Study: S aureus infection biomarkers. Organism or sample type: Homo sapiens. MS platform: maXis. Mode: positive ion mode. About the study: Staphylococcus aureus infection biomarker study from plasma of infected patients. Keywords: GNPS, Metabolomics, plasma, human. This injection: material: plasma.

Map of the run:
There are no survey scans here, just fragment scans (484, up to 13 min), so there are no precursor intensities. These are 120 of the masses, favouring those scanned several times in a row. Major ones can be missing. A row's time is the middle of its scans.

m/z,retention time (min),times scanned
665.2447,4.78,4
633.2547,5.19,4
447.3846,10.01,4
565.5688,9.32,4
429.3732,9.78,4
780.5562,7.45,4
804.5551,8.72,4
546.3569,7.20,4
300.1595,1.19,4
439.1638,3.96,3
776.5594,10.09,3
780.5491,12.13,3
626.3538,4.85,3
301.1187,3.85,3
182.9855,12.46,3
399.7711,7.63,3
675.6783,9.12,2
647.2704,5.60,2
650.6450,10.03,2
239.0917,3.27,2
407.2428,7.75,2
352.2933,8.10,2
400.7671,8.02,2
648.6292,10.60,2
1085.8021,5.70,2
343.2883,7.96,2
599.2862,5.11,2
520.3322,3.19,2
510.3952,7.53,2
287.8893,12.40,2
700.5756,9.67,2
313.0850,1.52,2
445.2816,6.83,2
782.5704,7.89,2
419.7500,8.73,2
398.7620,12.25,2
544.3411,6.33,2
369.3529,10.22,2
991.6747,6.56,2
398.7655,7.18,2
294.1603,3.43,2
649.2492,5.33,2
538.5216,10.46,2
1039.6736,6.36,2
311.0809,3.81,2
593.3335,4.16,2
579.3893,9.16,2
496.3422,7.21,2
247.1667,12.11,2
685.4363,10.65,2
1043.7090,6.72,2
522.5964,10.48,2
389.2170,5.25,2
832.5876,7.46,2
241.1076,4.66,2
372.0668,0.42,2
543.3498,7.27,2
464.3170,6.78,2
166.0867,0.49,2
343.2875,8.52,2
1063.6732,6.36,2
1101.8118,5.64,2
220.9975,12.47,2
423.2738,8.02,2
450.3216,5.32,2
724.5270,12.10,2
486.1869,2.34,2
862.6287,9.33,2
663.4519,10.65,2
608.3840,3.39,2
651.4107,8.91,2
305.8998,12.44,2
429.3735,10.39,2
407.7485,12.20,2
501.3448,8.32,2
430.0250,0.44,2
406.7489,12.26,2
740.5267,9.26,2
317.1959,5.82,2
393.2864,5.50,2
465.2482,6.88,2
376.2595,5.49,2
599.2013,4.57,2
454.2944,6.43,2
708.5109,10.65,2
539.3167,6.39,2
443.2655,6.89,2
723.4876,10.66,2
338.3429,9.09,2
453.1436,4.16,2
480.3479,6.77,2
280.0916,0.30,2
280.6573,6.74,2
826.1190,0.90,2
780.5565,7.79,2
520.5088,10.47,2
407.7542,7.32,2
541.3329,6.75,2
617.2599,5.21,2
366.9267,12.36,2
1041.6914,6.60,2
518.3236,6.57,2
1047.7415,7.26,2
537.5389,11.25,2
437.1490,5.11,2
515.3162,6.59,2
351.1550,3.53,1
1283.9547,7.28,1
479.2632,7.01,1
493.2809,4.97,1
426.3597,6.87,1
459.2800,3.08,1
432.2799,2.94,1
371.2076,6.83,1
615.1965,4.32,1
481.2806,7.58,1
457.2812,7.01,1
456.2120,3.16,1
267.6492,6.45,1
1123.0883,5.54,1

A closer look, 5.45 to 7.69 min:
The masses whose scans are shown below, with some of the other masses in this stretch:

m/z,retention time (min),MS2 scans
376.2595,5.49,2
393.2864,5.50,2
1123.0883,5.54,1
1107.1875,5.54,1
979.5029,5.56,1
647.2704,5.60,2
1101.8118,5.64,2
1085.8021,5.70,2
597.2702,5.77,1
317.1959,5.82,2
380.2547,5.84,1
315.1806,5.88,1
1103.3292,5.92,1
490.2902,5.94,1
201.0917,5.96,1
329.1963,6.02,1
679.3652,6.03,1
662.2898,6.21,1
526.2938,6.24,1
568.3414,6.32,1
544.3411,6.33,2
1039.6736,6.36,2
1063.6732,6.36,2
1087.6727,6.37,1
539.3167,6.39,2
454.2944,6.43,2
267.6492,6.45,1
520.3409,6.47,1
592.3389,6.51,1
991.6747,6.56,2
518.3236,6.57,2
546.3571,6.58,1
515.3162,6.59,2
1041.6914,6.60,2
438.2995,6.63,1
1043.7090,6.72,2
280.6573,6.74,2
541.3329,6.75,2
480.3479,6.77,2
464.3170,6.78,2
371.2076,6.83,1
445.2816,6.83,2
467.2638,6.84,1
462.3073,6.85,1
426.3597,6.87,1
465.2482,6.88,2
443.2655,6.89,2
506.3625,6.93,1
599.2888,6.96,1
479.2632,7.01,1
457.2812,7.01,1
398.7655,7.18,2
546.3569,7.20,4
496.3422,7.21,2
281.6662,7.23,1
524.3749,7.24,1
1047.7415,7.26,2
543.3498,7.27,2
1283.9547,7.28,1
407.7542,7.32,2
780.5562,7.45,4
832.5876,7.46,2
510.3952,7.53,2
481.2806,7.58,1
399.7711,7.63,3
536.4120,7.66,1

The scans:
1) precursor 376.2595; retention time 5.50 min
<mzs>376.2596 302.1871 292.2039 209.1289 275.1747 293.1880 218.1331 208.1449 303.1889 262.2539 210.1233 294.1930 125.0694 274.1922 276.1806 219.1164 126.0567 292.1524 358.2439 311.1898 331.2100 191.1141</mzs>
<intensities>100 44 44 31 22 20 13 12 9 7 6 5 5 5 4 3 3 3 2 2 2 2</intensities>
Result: Tentatively CC(C)(C)C(=O)Nc1cc(NC(=O)C(C)(C)C)cc(NC(=O)C(C)(C)C)c1 (C21H33N3O3, [M+H]+). Likely class: Benzene and substituted derivatives.
Peaks:
- 376.2596 = C21H34N3O3+ (precursor)
- 302.1871 = C17H24N3O2+ (C4H10O lost)
- 293.1880 = C16H25N2O3+ (C5H9N lost)
- 292.2039 = C16H26N3O2+ (C5H8O lost)
- 275.1747 = C16H23N2O2+
- 274.1922 = C16H24N3O+
- 262.2539 = C18H32N+
- 210.1233 = C10H16N3O2+
- 209.1289 = C11H17N2O2+
- 208.1449 = C11H18N3O+
- 126.0567 = C6H8NO2+
Ranked candidates for C21H33N3O3 [M+H]+:
- 70% CC(C)(C)C(=O)Nc1cc(NC(=O)C(C)(C)C)cc(NC(=O)C(C)(C)C)c1
- 30% none of these

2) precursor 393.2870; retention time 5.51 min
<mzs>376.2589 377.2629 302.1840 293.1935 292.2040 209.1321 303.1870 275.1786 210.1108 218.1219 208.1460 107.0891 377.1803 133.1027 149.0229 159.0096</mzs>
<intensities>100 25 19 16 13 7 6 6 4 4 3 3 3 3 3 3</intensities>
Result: Elutes with scan 1, and the two masses fit one molecule, C21H33N3O3, as [M+H]+ there and [M+NH4]+ here. Tentatively CC(C)(C)C(=O)Nc1cc(NC(=O)C(C)(C)C)cc(NC(=O)C(C)(C)C)c1 (C21H33N3O3, [M+NH4]+). Likely class: Benzene and substituted derivatives.
Peaks:
- 376.2589 = C21H34N3O3+ (NH3 lost)
- 292.2040 = C16H26N3O2+
- 275.1786 = C16H23N2O2+
- 209.1321 = C16H17+
Ranked candidates for C21H33N3O3 [M+NH4]+:
- 66% CC(C)(C)C(=O)Nc1cc(NC(=O)C(C)(C)C)cc(NC(=O)C(C)(C)C)c1
- 5% N-[3,5-bis(2-methylbutanoylamino)phenyl]-2-methylbutanamide, CCC(C)C(=O)Nc1cc(NC(=O)C(C)CC)cc(NC(=O)C(C)CC)c1
- 29% none of these

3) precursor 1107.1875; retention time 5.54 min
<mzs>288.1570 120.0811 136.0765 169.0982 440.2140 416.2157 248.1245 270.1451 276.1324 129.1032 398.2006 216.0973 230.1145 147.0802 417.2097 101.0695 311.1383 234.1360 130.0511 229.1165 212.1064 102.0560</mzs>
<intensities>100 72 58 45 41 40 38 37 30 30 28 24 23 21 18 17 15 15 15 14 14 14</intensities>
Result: By mass alone: 120.0811 C8H10N+, 102.0560 C4H8NO2+.

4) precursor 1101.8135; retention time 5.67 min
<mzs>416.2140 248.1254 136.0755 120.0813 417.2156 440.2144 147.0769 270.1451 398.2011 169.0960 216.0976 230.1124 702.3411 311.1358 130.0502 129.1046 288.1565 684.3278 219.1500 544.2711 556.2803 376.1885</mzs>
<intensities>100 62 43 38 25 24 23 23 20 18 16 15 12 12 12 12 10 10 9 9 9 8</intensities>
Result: By mass alone: 130.0502 C5H8NO3+, 120.0813 C8H10N+.

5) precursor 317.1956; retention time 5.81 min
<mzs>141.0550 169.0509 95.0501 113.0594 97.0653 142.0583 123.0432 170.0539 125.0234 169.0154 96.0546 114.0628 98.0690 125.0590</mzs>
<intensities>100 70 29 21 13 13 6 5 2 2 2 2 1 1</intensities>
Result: Likely formula C16H28O6 ([M+H]+, ion C16H29O6+).
Peaks:
- 169.0509 = C8H9O4+
- 141.0550 = C7H9O3+
- 123.0432 = C7H7O2+
- 113.0594 = C6H9O2+
- 97.0653 = C6H9O+
- 95.0501 = C6H7O+

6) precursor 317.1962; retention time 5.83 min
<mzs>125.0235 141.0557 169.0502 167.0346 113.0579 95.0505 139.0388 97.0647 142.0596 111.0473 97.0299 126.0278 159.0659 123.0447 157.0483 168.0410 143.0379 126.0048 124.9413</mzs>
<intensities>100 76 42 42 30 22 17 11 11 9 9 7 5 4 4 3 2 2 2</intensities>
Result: Likely formula C16H28O6 ([M+H]+, ion C16H29O6+). A better scan would help confirm this.
Peaks:
- 169.0502 = C8H9O4+
- 167.0346 = C8H7O4+
- 159.0659 = C7H11O4+
- 141.0557 = C7H9O3+
- 139.0388 = C7H7O3+
- 125.0235 = C6H5O3+
- 123.0447 = C7H7O2+
- 97.0647 = C6H9O+
- 97.0299 = C5H5O2+
- 95.0505 = C6H7O+

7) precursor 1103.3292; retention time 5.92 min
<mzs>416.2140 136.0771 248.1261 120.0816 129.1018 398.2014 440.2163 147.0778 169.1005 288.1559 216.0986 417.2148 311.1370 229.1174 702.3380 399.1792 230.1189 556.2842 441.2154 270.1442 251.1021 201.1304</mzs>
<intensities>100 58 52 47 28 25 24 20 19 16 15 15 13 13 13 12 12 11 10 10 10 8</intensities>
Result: By mass alone: 136.0771 C8H10NO+, 120.0816 C8H10N+.

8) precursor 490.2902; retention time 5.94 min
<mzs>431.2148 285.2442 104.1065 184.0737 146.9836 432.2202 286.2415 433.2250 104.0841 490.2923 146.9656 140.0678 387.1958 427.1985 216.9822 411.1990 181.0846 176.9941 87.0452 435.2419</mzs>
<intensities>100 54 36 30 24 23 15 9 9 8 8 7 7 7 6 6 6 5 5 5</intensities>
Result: [M+Na]+ of C22H46NO7P. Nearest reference: LPC 14:0; the fit is partial. Belongs to lysophosphatidylcholine.
Peaks:
- 490.2923 = C22H46NNaO7P+ (precursor)
- 431.2148 = C19H37NaO7P+ (C3H9N lost)
- 285.2442 = C17H33O3+
- 104.1065 = C5H14NO+

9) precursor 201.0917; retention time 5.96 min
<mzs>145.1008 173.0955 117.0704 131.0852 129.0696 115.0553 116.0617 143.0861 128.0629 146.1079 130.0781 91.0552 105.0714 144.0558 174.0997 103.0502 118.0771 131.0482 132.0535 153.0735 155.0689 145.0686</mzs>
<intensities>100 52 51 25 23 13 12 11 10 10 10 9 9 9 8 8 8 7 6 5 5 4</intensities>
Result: Composition C13H13O2+; not identified further.
Peaks:
- 173.0955 = C12H13O+ (CO lost)
- 145.1008 = C11H13+ (C2O2 lost)
- 143.0861 = C11H11+ (C2H2O2 lost)
- 131.0852 = C10H11+ (C3H2O2 lost)
- 129.0696 = C10H9+ (C3H4O2 lost)
- 117.0704 = C9H9+ (C4H4O2 lost)
- 115.0553 = C9H7+ (C4H6O2 lost)
- 105.0714 = C8H9+ (C5H4O2 lost)
- 91.0552 = C7H7+

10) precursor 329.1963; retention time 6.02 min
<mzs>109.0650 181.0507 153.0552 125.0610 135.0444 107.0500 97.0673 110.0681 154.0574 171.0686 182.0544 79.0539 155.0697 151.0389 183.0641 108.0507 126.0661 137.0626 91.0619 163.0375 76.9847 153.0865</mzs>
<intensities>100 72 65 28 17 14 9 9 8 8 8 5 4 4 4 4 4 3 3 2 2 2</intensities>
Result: Likely formula C17H28O6 ([M+H]+, ion C17H29O6+). Likely class: Carboxylic acids and derivatives.
Peaks:
- 181.0507 = C9H9O4+
- 155.0697 = C8H11O3+
- 153.0552 = C8H9O3+
- 151.0389 = C8H7O3+
- 135.0444 = C8H7O2+
- 125.0610 = C7H9O2+
- 109.0650 = C7H9O+
- 107.0500 = C7H7O+
- 79.0539 = C6H7+
Ranked candidates for C17H28O6 [M+H]+:
- 8% 3,5-bis(butoxycarbonyl)cyclohexane-1-carboxylic acid, CCCCOC(=O)C1CC(C(=O)O)CC(C(=O)OCCCC)C1
- 6% CC(C)COC(=O)C1CCCC(C(=O)O)C1C(=O)OCC(C)C
- 6% 2,3-bis(butoxycarbonyl)cyclohexane-1-carboxylic acid, CCCCOC(=O)C1CCCC(C(=O)O)C1C(=O)OCCCC
- 5% 2,6-bis(butoxycarbonyl)cyclohexane-1-carboxylic acid, CCCCOC(=O)C1CCCC(C(=O)OCCCC)C1C(=O)O
- 5% 3,4-bis(butoxycarbonyl)cyclohexane-1-carboxylic acid, CCCCOC(=O)C1CCC(C(=O)O)CC1C(=O)OCCCC
- 70% none of these

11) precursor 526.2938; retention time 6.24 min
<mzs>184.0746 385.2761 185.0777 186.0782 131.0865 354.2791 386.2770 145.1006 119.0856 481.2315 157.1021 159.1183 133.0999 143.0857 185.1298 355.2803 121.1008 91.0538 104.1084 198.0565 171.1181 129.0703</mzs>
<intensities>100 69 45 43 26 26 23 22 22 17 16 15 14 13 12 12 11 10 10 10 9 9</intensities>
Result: Composition C27H45NO7P+; not identified further. Likely class: Glycerophospholipids.
Peaks:
- 385.2761 = C25H37O3+
- 198.0565 = C12H8NO2+
- 186.0782 = C8H12NO4+
- 184.0746 = C5H15NO4P+
- 171.1181 = C13H15+
- 159.1183 = C12H15+
- 157.1021 = C12H13+
- 145.1006 = C11H13+
- 143.0857 = C11H11+
- 131.0865 = C10H11+
- 129.0703 = C10H9+
- 121.1008 = C9H13+
- 119.0856 = C9H11+
- 104.1084 = C5H14NO+
- 91.0538 = C7H7+

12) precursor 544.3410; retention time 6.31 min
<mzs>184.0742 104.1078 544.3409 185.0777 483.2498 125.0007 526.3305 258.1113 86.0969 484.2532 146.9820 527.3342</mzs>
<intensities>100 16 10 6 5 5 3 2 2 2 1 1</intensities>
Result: Fragments are those of a lysophosphatidylcholine. Mass fits LPC 20:4, C28H50NO7P, as [M+H]+. The chain is known only by its carbons and double bonds.
Peaks:
- 544.3409 = C28H51NO7P+ (precursor)
- 184.0742 = C5H15NO4P+
- 125.0007 = C2H6O4P+
- 104.1078 = C5H14NO+

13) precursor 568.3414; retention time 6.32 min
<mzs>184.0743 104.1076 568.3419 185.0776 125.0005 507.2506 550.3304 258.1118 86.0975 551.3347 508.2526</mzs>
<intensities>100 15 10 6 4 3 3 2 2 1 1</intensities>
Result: Lipid: LPC 22:6 (C30H50NO7P, [M+H]+).
Peaks:
- 568.3419 = C30H51NO7P+ (precursor)
- 184.0743 = C5H15NO4P+
- 125.0005 = C2H6O4P+
- 104.1076 = C5H14NO+

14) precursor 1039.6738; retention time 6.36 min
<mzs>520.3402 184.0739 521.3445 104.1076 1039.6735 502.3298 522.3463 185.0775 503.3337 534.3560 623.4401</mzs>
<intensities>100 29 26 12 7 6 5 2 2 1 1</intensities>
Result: Best ion formula, uncertain: C52H101N2O14P2+. Some main peaks are unassigned, so the spectrum may be mixed.

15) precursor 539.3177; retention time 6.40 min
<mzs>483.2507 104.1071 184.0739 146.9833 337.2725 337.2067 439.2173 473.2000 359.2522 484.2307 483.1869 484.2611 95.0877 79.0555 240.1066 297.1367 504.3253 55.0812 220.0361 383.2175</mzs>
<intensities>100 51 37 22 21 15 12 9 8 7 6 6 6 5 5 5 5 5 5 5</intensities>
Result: By mass alone: 104.1071 C5H14NO+, 79.0555 C6H7+.

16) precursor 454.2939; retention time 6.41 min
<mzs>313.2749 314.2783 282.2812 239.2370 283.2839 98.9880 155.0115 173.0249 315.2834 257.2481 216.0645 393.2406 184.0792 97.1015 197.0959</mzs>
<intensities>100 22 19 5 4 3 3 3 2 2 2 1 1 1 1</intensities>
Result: Fragments are those of a lysophosphatidylethanolamine. Mass fits LPE 16:0, C21H44NO7P, as [M+H]+.
Peaks:
- 313.2749 = C19H37O3+
- 282.2812 = C18H36NO+
- 239.2370 = C16H31O+

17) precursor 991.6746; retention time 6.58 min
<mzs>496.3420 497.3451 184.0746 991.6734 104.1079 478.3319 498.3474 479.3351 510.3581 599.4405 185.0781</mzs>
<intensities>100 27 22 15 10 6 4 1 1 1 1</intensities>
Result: Composition C48H101N2O14P2+; not identified further. Likely class: Glycerophospholipids.
Peaks:
- 991.6734 = C48H101N2O14P2+ (precursor)
- 184.0746 = C5H15NO4P+
- 104.1079 = C5H14NO+

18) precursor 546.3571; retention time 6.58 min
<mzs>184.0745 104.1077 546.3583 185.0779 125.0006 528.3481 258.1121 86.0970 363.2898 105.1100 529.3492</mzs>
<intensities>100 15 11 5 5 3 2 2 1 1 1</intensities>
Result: lysophosphatidylcholine; LPC 20:3; C28H52NO7P; [M+H]+.
Peaks:
- 546.3583 = C28H53NO7P+ (precursor)
- 184.0745 = C5H15NO4P+
- 125.0006 = C2H6O4P+
- 104.1077 = C5H14NO+

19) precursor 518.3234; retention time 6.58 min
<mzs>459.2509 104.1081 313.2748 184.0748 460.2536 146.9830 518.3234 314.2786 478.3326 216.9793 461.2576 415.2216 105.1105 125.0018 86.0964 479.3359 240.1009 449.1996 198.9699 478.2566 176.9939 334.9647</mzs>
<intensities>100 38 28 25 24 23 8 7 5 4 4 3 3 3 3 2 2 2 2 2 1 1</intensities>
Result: C24H50NO7P, [M+Na]+: LPC 16:0 or an isomer (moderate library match). The spectrum gives chain length, not branching or attachment site. Compound class: lysophosphatidylcholine.
Peaks:
- 518.3234 = C24H50NNaO7P+ (precursor)
- 459.2509 = C21H41NaO7P+ (C3H9N lost)
- 415.2216 = C19H37NaO6P+
- 313.2748 = C19H37O3+
- 146.9830 = C2H5NaO4P+
- 104.1081 = C5H14NO+
- 86.0964 = C5H12N+

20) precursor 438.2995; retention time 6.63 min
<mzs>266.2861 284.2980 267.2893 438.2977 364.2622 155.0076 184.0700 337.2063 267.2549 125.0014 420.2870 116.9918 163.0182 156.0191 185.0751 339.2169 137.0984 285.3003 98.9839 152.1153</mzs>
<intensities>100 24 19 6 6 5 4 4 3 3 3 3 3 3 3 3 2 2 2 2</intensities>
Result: Level 3: C21H44NO6P | [M+H]+ | LPE O-16:1 or isomer. The chain is known only by its carbons and double bonds. (ether lysophosphatidylethanolamine).
Peaks:
- 438.2977 = C21H45NO6P+ (precursor)
- 420.2870 = C21H43NO5P+ (H2O lost)
- 364.2622 = C18H39NO4P+ (C3H6O2 lost)
- 284.2980 = C18H38NO+
- 266.2861 = C18H36N+
- 98.9839 = H4O4P+

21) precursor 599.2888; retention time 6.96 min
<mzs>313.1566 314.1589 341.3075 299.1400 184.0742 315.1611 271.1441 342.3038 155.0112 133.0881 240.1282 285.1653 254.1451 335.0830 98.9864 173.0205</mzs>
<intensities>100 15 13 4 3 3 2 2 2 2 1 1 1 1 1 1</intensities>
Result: Likely formula C34H38N4O6 ([M+H]+, ion C34H39N4O6+). Likely class: Tetrapyrroles and derivatives.
Peaks:
- 313.1566 = C18H21N2O3+
Ranked candidates for C34H38N4O6 [M+H]+:
- 21% C=CC1=C(C)C(=Cc2[nH]c(Cc3[nH]c(C=C4NC(=O)C(C)=C4C=C)c(C)c3CCC(=O)O)c(CCC(=O)OC)c2C)NC1=O
- 7% C=CC1=C(C)C(=Cc2[nH]c(Cc3[nH]c(C=C4NC(=O)C(C)=C4C=C)c(C)c3CCC(=O)OC)c(CCC(=O)O)c2C)NC1=O
- 7% C=CC1=C(C)C(=O)NC1=Cc1[nH]c(Cc2[nH]c(C=C3NC(=O)C(C)=C3C=C)c(C)c2CCC(=O)OC)c(CCC(=O)O)c1C
- 6% COc1cc(-c2ccc(N(C)CCN(C)c3ccc(-c4cc(OC)c(C(C)=O)c(OC)c4)nc3)cn2)cc(OC)c1C(C)=O
- 4% C=CC1=C(C)C(=Cc2[nH]c(Cc3[nH]c(C=C4NC(=O)C(C=C)=C4C)c(C)c3CCC(=O)OC)c(CCC(=O)O)c2C)NC1=O
- 55% none of these

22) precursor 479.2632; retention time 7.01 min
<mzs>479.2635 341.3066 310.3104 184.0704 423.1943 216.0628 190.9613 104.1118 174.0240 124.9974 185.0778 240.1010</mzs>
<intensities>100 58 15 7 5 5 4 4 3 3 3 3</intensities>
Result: Composition C24H40NaO8+; not identified further. This ion alone may not settle the call.

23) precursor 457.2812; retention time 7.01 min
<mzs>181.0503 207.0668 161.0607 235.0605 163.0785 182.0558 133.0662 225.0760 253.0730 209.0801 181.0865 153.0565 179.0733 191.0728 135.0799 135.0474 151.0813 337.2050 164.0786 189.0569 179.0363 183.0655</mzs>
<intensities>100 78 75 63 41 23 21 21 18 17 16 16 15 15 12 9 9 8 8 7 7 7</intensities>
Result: Best ion formula, uncertain: C24H41O8+.
Peaks:
- 337.2050 = C19H29O5+
- 235.0605 = C12H11O5+
- 225.0760 = C11H13O5+
- 209.0801 = C11H13O4+
- 207.0668 = C11H11O4+
- 189.0569 = C11H9O3+
- 183.0655 = C9H11O4+
- 181.0865 = C10H13O3+
- 181.0503 = C9H9O4+
- 161.0607 = C10H9O2+
- 153.0565 = C8H9O3+
- 135.0799 = C9H11O+
- 133.0662 = C9H9O+

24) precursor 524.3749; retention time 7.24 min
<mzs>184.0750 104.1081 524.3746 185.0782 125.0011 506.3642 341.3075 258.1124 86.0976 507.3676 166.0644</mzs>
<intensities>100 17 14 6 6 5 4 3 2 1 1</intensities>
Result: Lipid: LPC 18:0 (C26H54NO7P, [M+H]+). The spectrum gives chain length, not branching or attachment site.
Peaks:
- 524.3746 = C26H55NO7P+ (precursor)
- 506.3642 = C26H53NO6P+ (H2O lost)
- 125.0011 = C2H6O4P+
- 104.1081 = C5H14NO+

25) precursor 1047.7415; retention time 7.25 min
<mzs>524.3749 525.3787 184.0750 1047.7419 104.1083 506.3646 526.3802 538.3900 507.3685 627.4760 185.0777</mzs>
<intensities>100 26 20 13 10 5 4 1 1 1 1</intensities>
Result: Comes out with scan 24, and the two masses fit one molecule, C26H54NO7P, as [M+H]+ there and [2M+H]+ here. So this ion is probably C52H109N2O14P2+.

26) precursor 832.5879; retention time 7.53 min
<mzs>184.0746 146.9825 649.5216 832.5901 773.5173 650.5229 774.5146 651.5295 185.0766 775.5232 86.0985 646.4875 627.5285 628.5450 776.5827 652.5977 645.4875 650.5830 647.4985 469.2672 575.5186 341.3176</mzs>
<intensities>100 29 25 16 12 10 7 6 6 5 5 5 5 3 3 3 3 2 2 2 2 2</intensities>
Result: Best ion formula, uncertain: C46H84NNaO8P+. Likely class: Glycerophospholipids.
Peaks:
- 832.5901 = C46H84NNaO8P+ (precursor)
- 775.5232 = C43H77NaO8P+ (C3H7N lost)
- 773.5173 = C43H75NaO8P+ (C3H9N lost)
- 646.4875 = C35H69NO7P+
- 146.9825 = C2H5NaO4P+

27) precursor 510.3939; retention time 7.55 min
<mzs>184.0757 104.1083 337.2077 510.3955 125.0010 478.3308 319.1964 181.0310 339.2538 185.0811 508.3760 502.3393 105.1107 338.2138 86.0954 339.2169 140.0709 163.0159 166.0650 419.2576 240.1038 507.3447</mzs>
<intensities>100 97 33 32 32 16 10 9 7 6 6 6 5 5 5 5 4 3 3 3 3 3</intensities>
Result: Composition C26H57NO6P+; not identified further.

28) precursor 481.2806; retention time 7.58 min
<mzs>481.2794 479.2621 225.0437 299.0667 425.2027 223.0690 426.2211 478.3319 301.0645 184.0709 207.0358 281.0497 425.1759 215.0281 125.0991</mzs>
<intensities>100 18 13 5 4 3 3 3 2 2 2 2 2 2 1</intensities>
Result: Reads as siloxane background ion. A better scan would help confirm this.

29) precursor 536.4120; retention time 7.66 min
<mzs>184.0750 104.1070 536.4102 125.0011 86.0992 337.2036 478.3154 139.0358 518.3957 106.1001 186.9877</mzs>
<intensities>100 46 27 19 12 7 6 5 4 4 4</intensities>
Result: A weak lead: LPC O-20:1, C28H58NO6P, [M+H]+.
Peaks:
- 536.4102 = C28H59NO6P+ (precursor)
- 518.3957 = C28H57NO5P+ (H2O lost)
- 125.0011 = C2H6O4P+
- 104.1070 = C5H14NO+

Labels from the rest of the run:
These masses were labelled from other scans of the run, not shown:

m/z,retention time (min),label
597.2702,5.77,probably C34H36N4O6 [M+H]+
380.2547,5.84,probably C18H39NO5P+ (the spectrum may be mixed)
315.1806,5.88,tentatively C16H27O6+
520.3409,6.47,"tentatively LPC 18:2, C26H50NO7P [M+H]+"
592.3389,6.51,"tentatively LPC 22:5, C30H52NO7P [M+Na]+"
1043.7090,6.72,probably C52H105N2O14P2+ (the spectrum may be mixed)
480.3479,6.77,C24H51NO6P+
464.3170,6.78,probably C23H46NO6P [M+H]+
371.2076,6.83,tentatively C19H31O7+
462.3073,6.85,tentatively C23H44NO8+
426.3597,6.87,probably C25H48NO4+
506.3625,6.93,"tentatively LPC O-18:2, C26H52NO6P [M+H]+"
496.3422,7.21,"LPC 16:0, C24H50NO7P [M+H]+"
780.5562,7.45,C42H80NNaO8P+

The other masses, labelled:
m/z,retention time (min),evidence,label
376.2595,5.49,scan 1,"tentatively CC(C)(C)C(=O)Nc1cc(NC(=O)C(C)(C)C)cc(NC(=O)C(C)(C)C)c1, C21H33N3O3 [M+H]+, usually a lab contaminant"
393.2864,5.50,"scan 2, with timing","probably [M+NH4]+ of the molecule that gives 376.2595 (C21H33N3O3), usually a lab contaminant"
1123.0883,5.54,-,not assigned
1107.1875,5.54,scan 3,not assigned
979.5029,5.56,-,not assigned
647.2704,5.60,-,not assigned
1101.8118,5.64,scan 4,not assigned
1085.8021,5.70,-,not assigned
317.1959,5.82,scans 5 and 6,probably C16H28O6 [M+H]+
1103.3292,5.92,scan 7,not assigned
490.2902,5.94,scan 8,"tentatively LPC 14:0 or an isomer, C22H46NO7P [M+Na]+"
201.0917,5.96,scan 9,C13H13O2+
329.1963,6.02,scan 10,probably C17H28O6 [M+H]+
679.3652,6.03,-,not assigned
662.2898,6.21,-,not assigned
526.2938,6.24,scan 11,C27H45NO7P+
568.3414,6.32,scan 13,"LPC 22:6, C30H50NO7P [M+H]+"
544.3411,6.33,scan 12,"LPC 20:4, C28H50NO7P [M+H]+"
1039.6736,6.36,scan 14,tentatively C52H101N2O14P2+ (the spectrum may be mixed)
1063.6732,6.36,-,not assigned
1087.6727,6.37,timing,probably [2M+H]+ of the molecule that gives 544.3411 (LPC 20:4)
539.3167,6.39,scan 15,not assigned
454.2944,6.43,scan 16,"LPE 16:0, C21H44NO7P [M+H]+"
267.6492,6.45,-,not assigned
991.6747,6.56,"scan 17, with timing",probably [2M+H]+ of the molecule that gives 518.3236 (tentatively LPC 16:0 or an isomer)
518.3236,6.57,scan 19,"tentatively LPC 16:0 or an isomer, C24H50NO7P [M+Na]+"
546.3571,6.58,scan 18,"LPC 20:3, C28H52NO7P [M+H]+"
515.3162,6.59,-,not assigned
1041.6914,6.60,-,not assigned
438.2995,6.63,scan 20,"tentatively LPE O-16:1 or an isomer, C21H44NO6P [M+H]+"
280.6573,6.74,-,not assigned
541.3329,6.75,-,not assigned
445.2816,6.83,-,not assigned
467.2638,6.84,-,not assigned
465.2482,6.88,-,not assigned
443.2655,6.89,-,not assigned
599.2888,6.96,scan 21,probably C34H38N4O6 [M+H]+
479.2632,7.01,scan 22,probably C24H40NaO8+
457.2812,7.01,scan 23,tentatively C24H41O8+
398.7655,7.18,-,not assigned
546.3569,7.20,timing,probably [M+Na]+ of the molecule that gives 524.3749 (LPC 18:0)
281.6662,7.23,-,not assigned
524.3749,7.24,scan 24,"LPC 18:0, C26H54NO7P [M+H]+"
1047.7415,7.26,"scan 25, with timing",probably [2M+H]+ of the molecule that gives 524.3749 (LPC 18:0)
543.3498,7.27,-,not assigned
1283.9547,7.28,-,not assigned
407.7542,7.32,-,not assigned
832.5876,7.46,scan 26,tentatively C46H84NNaO8P+
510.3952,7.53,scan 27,probably C26H57NO6P+
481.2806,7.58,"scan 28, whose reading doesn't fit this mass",not assigned
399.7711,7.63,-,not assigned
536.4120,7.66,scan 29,"tentatively LPC O-20:1, C28H58NO6P [M+H]+"

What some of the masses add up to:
- At 5.49 min, 2 masses probably come from one molecule, tentatively CC(C)(C)C(=O)Nc1cc(NC(=O)C(C)(C)C)cc(NC(=O)C(C)(C)C)c1 (C21H33N3O3), usually a lab contaminant: 376.2595 [M+H]+ and 393.2864 [M+NH4]+.
- At 6.33 min, 2 masses probably come from one molecule, LPC 20:4 (C28H50NO7P): 544.3411 [M+H]+ and 1087.6727 [2M+H]+.
- At 6.57 min, 2 masses probably come from one molecule, tentatively LPC 16:0 or an isomer (C24H50NO7P): 518.3236 [M+Na]+ and 991.6747 [2M+H]+.
- At 7.24 min, 3 masses probably come from one molecule, LPC 18:0 (C26H54NO7P): 524.3749 [M+H]+, 546.3569 [M+Na]+ and 1047.7415 [2M+H]+.